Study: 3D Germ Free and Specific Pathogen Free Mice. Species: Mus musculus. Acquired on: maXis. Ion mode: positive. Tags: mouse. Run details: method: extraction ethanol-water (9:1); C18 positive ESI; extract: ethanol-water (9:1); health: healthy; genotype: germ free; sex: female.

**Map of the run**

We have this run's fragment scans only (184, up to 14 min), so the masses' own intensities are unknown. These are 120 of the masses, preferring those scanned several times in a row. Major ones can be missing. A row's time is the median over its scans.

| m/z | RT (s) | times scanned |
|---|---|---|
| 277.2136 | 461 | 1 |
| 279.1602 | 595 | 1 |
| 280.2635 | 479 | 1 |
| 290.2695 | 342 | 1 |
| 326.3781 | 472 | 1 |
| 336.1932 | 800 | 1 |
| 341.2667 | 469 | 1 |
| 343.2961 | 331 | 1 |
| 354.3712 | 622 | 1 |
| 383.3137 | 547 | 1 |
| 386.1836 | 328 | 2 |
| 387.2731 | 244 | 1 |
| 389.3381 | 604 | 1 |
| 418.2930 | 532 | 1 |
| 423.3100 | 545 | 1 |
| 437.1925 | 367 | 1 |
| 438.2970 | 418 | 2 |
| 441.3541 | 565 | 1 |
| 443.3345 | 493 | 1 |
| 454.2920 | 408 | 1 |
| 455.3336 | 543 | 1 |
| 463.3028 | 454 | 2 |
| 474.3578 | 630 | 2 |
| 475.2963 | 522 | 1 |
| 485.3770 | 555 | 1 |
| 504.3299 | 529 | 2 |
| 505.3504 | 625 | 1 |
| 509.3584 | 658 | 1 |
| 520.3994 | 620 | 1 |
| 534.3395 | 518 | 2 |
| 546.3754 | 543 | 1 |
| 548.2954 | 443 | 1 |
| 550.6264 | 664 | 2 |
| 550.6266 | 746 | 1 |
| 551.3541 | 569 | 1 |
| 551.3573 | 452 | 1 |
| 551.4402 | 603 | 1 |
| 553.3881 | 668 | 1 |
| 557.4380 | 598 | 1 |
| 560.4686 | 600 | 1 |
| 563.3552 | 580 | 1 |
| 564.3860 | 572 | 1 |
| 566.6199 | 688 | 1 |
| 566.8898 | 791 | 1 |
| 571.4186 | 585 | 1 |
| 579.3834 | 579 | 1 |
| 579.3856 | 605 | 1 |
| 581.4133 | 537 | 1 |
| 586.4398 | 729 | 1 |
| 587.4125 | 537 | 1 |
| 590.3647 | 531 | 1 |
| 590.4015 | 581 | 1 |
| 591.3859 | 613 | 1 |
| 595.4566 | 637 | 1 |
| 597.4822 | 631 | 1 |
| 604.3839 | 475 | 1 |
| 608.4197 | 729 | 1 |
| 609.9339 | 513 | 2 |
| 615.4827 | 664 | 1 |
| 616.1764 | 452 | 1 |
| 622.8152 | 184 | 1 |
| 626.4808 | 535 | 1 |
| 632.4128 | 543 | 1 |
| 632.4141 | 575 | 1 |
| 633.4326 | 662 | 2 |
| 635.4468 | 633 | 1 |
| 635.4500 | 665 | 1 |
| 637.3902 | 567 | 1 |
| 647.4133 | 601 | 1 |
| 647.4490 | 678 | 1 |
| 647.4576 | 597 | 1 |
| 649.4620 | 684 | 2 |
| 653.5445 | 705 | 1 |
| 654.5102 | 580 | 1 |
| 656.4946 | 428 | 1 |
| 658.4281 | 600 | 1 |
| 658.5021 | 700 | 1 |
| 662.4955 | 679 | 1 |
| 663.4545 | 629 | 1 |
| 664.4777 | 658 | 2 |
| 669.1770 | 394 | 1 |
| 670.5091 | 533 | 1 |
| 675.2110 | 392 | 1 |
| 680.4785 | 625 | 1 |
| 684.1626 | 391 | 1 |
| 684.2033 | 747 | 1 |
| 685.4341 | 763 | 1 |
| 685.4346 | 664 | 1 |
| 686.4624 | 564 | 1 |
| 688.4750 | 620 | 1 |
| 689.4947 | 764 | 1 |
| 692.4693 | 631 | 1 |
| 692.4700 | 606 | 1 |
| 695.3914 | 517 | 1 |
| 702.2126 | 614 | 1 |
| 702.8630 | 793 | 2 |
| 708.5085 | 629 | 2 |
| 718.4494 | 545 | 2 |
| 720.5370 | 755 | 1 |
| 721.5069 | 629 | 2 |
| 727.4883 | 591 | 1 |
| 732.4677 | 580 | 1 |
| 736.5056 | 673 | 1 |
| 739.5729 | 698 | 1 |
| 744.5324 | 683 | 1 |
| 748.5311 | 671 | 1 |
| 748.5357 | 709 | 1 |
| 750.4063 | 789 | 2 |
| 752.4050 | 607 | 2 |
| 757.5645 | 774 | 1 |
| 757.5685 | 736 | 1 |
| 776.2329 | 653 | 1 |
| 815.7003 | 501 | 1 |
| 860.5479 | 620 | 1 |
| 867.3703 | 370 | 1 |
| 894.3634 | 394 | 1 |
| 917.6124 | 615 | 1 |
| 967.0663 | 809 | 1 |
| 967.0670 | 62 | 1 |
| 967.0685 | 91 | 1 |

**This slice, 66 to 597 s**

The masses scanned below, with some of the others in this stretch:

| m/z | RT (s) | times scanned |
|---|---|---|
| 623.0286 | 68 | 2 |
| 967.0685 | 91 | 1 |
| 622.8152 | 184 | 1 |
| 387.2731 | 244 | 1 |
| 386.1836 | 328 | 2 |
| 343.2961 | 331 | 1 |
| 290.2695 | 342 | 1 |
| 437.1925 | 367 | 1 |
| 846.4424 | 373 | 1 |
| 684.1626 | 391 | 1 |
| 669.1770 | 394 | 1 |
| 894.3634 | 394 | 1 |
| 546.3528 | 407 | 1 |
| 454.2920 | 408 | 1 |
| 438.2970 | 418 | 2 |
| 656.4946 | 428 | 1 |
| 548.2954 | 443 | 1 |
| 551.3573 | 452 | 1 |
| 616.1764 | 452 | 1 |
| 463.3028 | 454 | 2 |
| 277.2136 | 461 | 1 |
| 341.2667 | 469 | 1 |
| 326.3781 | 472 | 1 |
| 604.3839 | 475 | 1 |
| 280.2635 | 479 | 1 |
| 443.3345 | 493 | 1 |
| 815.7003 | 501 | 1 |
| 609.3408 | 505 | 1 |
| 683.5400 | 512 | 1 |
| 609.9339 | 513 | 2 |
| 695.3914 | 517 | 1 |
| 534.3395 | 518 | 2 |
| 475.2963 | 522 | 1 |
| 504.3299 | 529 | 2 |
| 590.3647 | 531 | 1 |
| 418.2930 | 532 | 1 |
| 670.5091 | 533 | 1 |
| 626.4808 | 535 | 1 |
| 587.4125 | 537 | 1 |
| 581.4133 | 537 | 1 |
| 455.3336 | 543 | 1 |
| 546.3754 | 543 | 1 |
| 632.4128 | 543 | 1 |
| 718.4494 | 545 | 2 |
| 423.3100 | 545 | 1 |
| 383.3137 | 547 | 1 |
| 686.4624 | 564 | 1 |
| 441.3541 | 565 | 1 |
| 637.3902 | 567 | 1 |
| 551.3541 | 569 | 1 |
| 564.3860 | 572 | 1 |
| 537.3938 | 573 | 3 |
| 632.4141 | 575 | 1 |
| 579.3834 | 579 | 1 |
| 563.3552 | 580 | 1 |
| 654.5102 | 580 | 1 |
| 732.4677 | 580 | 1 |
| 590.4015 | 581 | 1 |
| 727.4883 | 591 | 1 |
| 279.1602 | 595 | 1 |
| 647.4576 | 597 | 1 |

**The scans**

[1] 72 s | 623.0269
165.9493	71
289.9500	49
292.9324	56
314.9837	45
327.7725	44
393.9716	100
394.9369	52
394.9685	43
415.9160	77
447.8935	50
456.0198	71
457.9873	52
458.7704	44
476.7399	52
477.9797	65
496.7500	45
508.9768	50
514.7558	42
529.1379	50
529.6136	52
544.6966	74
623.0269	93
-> Likely inorganic or metal-containing ion.

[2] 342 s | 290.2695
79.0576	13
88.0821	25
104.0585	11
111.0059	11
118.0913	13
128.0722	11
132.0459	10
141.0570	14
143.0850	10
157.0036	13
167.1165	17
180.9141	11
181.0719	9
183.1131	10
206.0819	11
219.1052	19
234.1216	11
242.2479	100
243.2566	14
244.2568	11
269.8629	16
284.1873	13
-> Ion formula probably C16H36NO3+. Some main peaks are unassigned, so the spectrum may be mixed.

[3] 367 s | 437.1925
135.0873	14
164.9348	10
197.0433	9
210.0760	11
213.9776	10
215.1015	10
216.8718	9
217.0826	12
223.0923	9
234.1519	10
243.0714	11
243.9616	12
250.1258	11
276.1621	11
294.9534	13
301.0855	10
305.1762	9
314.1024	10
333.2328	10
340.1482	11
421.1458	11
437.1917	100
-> Ion formula probably C24H30NaO6+. This ion alone may not settle the call.

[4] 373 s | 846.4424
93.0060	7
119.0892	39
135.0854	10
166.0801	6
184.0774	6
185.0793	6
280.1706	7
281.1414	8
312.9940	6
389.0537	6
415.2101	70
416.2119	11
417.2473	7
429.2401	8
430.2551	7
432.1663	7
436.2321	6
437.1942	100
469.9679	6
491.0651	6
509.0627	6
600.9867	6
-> Ion formula probably C48H64NO12+. This ion alone may not settle the call.
Fragment ions:
437.1942 C26H29O6+
436.2321 C23H34NO7+
432.1663 C22H26NO8+
430.2551 C32H32N+
429.2401 C29H33O3+
417.2473 C21H37O8+
415.2101 C24H31O6+
280.1706 C19H22NO+

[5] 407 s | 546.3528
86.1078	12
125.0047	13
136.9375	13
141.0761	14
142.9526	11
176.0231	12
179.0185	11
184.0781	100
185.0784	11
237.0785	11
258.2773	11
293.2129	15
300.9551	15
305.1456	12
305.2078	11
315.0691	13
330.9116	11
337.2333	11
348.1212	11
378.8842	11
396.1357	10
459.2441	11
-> Low-mass fragments fit 141.0761 C5H9N4O+. Formula: undetermined. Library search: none.

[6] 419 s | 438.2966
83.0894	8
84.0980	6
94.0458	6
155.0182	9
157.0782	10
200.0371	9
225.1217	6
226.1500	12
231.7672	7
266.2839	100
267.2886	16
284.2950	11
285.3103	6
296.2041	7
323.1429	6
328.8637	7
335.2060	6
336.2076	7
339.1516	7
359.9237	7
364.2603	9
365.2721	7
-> Tentatively the lipid LPE O-16:1 (C21H44NO6P, [M+H]+).
Fragment ions:
364.2603 C18H39NO4P+
284.2950 C18H38NO+
266.2839 C18H36N+

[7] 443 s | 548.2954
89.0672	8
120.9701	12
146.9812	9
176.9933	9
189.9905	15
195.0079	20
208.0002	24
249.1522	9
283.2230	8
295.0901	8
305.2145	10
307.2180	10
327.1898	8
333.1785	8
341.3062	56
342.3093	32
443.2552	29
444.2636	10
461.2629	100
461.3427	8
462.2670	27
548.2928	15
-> Tentatively the lipid LPS 18:0 (C24H48NO9P, [M+Na]+).
Fragment ions:
548.2928 C24H48NNaO9P+ precursor
461.2629 C21H43NaO7P+
341.3062 C21H41O3+
283.2230 C15H32NaO3+
189.9905 C5H5NO5P+
176.9933 C3H7NaO5P+
146.9812 C2H5NaO4P+

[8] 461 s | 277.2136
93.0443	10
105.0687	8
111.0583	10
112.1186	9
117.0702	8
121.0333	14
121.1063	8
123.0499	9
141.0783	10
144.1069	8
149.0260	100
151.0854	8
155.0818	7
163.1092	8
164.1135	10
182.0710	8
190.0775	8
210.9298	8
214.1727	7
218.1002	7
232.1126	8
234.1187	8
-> Formula: undetermined. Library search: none.

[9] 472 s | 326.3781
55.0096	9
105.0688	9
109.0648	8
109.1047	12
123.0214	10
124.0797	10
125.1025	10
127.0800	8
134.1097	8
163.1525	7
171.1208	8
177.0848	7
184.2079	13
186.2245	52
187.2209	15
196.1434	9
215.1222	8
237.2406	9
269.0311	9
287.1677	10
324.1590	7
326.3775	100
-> Ion formula probably C22H48N+. Some main peaks are unassigned, so the spectrum may be mixed.

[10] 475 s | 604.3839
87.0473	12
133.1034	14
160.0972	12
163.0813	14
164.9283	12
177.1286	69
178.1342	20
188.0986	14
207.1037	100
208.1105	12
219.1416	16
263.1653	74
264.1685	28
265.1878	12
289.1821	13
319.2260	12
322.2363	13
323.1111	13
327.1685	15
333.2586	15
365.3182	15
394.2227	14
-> Ion formula probably C34H54NO8+. Likely class: Benzene and substituted derivatives.
Fragment ions:
394.2227 C21H32NO6+
365.3182 C27H41+
333.2586 C25H33+
327.1685 C16H25NO6+•
323.1111 C16H19O7+
322.2363 C19H32NO3+
319.2260 C20H31O3+
289.1821 C21H23N+•
263.1653 C16H23O3+
208.1105 C12H16O3+•
207.1037 C15H13N+•
160.0972 C7H14NO3+

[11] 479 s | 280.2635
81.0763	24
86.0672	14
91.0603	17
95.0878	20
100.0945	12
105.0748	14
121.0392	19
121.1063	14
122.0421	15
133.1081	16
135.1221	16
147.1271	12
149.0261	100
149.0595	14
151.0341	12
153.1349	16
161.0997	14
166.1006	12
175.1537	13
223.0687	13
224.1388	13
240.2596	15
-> Ion formula probably C18H34NO+. Some main peaks are unassigned, so the spectrum may be mixed.

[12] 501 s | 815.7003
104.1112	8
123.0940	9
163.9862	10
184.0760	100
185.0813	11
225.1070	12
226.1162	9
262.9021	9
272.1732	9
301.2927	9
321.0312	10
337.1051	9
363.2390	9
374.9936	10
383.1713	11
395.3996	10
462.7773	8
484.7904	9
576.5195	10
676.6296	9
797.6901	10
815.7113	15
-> Probably SM 42:1;O2, C47H95N2O6P, as [M+H]+.
Fragment ions:
797.6901 C47H94N2O5P+
395.3996 C25H51N2O+
363.2390 C17H36N2O4P+
184.0760 C12H10NO+

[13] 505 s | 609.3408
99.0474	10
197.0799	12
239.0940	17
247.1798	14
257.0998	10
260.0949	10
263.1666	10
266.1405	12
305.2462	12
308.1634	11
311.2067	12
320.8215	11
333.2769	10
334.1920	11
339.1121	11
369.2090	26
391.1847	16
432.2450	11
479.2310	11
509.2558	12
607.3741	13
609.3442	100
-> Ion formula probably C34H50NaO8+. This ion alone may not settle the call.

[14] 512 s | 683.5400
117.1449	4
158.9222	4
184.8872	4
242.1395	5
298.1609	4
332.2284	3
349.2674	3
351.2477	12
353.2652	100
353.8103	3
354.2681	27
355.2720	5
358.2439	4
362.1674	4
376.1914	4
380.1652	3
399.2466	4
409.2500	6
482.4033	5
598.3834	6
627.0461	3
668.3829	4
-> Ion formula probably C38H76NaO8+. This scan alone may not settle the call.
Fragment ions:
353.2652 C19H38NaO4+

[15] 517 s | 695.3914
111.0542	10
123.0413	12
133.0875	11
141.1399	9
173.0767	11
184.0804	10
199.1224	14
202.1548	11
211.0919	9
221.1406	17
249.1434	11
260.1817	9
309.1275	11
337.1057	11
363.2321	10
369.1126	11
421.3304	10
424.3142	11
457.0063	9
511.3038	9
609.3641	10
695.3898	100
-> Ion formula probably C39H60KO8+. This ion alone may not settle the call.

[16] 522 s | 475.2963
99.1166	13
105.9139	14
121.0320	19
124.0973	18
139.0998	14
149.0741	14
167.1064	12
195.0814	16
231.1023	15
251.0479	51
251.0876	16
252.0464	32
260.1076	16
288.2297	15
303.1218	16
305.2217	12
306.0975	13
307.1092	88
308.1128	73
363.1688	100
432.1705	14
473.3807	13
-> Ion formula probably C28H44O4P+.

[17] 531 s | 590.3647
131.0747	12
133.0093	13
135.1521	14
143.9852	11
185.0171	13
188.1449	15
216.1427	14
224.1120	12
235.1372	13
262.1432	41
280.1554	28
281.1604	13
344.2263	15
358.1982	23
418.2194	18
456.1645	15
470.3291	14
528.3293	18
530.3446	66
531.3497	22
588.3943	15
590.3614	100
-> Neutral losses: C2H4O2 to 530.3446. Formula: undetermined. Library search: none.

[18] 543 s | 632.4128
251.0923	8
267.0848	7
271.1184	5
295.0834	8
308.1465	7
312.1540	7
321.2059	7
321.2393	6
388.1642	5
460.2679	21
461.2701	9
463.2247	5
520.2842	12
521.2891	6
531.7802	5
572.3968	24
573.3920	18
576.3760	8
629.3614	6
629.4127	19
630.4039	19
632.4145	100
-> Ion formula probably C34H59NNaO8+.

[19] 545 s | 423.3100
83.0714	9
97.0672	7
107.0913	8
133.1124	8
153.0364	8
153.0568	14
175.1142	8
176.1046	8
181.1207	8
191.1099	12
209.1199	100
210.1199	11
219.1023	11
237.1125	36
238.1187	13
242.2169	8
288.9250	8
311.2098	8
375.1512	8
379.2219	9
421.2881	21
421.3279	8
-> Ion formula probably C25H43O5+. Some main peaks are unassigned, so the spectrum may be mixed.

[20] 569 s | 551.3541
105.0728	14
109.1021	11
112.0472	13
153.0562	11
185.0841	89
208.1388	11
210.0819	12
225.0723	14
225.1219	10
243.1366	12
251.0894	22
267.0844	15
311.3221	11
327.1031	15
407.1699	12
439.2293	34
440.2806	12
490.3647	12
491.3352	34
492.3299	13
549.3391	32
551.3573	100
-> Neutral losses: C2H4O2 to 491.3352. Low-mass fragments fit 109.1021 C8H13+. Formula: undetermined. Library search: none.

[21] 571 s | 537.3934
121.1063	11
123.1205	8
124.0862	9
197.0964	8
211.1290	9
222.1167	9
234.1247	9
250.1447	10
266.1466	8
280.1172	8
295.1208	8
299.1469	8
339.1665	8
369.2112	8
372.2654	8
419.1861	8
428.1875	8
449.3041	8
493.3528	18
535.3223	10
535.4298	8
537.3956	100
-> Ion formula probably C35H53O4+.

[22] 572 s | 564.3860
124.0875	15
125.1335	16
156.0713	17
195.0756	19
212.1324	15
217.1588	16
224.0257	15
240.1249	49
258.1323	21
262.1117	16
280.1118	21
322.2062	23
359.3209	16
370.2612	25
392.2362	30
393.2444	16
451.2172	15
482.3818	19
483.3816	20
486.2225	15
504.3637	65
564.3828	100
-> Neutral losses: C2H4O2 to 504.3637. Low-mass fragments fit 125.1335 C9H17+. Formula: undetermined. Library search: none.

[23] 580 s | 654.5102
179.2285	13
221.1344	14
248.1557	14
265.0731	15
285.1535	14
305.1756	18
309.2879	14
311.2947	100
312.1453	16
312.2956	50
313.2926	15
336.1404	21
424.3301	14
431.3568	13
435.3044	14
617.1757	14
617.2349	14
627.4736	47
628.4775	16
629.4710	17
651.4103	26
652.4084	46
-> Ion formula probably C34H72NO10+. This scan alone may not settle the call.

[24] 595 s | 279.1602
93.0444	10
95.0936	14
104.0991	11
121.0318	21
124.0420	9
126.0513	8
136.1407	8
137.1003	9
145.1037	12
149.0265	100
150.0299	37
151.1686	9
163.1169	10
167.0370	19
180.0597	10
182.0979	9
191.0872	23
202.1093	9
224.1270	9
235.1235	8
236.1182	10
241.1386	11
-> Ion formula probably C16H23O4+. Some main peaks are unassigned, so the spectrum may be mixed.

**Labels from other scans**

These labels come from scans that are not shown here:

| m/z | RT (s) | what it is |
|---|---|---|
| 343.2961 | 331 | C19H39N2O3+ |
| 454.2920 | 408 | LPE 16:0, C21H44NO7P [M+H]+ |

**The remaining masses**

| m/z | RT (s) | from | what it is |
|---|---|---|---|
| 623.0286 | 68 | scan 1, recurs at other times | probably an inorganic or metal-containing ion (perhaps background, or a peak's tail) |
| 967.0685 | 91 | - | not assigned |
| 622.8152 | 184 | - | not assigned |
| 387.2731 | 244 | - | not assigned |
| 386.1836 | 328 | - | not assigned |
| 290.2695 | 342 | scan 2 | tentatively C16H36NO3+ (the spectrum may be mixed) |
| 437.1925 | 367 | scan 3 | tentatively C24H30NaO6+ |
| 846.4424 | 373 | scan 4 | tentatively C48H64NO12+ |
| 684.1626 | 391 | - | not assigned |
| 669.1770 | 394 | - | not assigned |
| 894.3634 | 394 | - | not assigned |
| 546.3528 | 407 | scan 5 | not assigned |
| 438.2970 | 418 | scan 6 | tentatively LPE O-16:1, C21H44NO6P [M+H]+ |
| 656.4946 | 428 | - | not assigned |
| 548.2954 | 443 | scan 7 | tentatively LPS 18:0, C24H48NO9P [M+Na]+ |
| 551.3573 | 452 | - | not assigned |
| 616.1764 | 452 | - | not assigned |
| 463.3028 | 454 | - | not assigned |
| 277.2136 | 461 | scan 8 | not assigned |
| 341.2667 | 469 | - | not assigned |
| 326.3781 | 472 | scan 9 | tentatively C22H48N+ (the spectrum may be mixed) |
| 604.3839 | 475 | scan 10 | tentatively C34H54NO8+ |
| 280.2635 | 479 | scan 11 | tentatively C18H34NO+ (the spectrum may be mixed) |
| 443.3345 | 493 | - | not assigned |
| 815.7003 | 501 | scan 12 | likely SM 42:1;O2, C47H95N2O6P [M+H]+ |
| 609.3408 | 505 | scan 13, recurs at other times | tentatively C34H50NaO8+ (perhaps background, or a peak's tail) |
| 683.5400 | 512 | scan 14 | tentatively C38H76NaO8+ |
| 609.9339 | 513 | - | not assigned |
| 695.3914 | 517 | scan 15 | tentatively C39H60KO8+ |
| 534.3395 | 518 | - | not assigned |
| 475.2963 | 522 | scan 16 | tentatively C28H44O4P+ |
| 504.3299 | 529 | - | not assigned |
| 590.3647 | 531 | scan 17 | not assigned |
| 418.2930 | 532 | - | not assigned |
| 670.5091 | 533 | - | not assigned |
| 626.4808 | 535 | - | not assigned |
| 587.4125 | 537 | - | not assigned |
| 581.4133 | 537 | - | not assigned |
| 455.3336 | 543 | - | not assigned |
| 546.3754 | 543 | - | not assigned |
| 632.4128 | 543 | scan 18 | tentatively C34H59NNaO8+ |
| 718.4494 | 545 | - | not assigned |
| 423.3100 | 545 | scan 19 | tentatively C25H43O5+ (the spectrum may be mixed) |
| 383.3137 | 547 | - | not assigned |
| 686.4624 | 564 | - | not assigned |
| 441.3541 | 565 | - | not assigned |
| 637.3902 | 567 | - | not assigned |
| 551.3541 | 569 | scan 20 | not assigned |
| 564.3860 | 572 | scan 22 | not assigned |
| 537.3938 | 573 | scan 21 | tentatively C35H53O4+ |
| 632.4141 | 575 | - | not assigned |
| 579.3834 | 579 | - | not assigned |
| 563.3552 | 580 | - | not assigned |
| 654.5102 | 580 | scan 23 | tentatively C34H72NO10+ |
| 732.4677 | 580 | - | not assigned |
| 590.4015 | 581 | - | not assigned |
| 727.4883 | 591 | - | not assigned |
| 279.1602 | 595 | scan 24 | tentatively C16H23O4+ (the spectrum may be mixed) |
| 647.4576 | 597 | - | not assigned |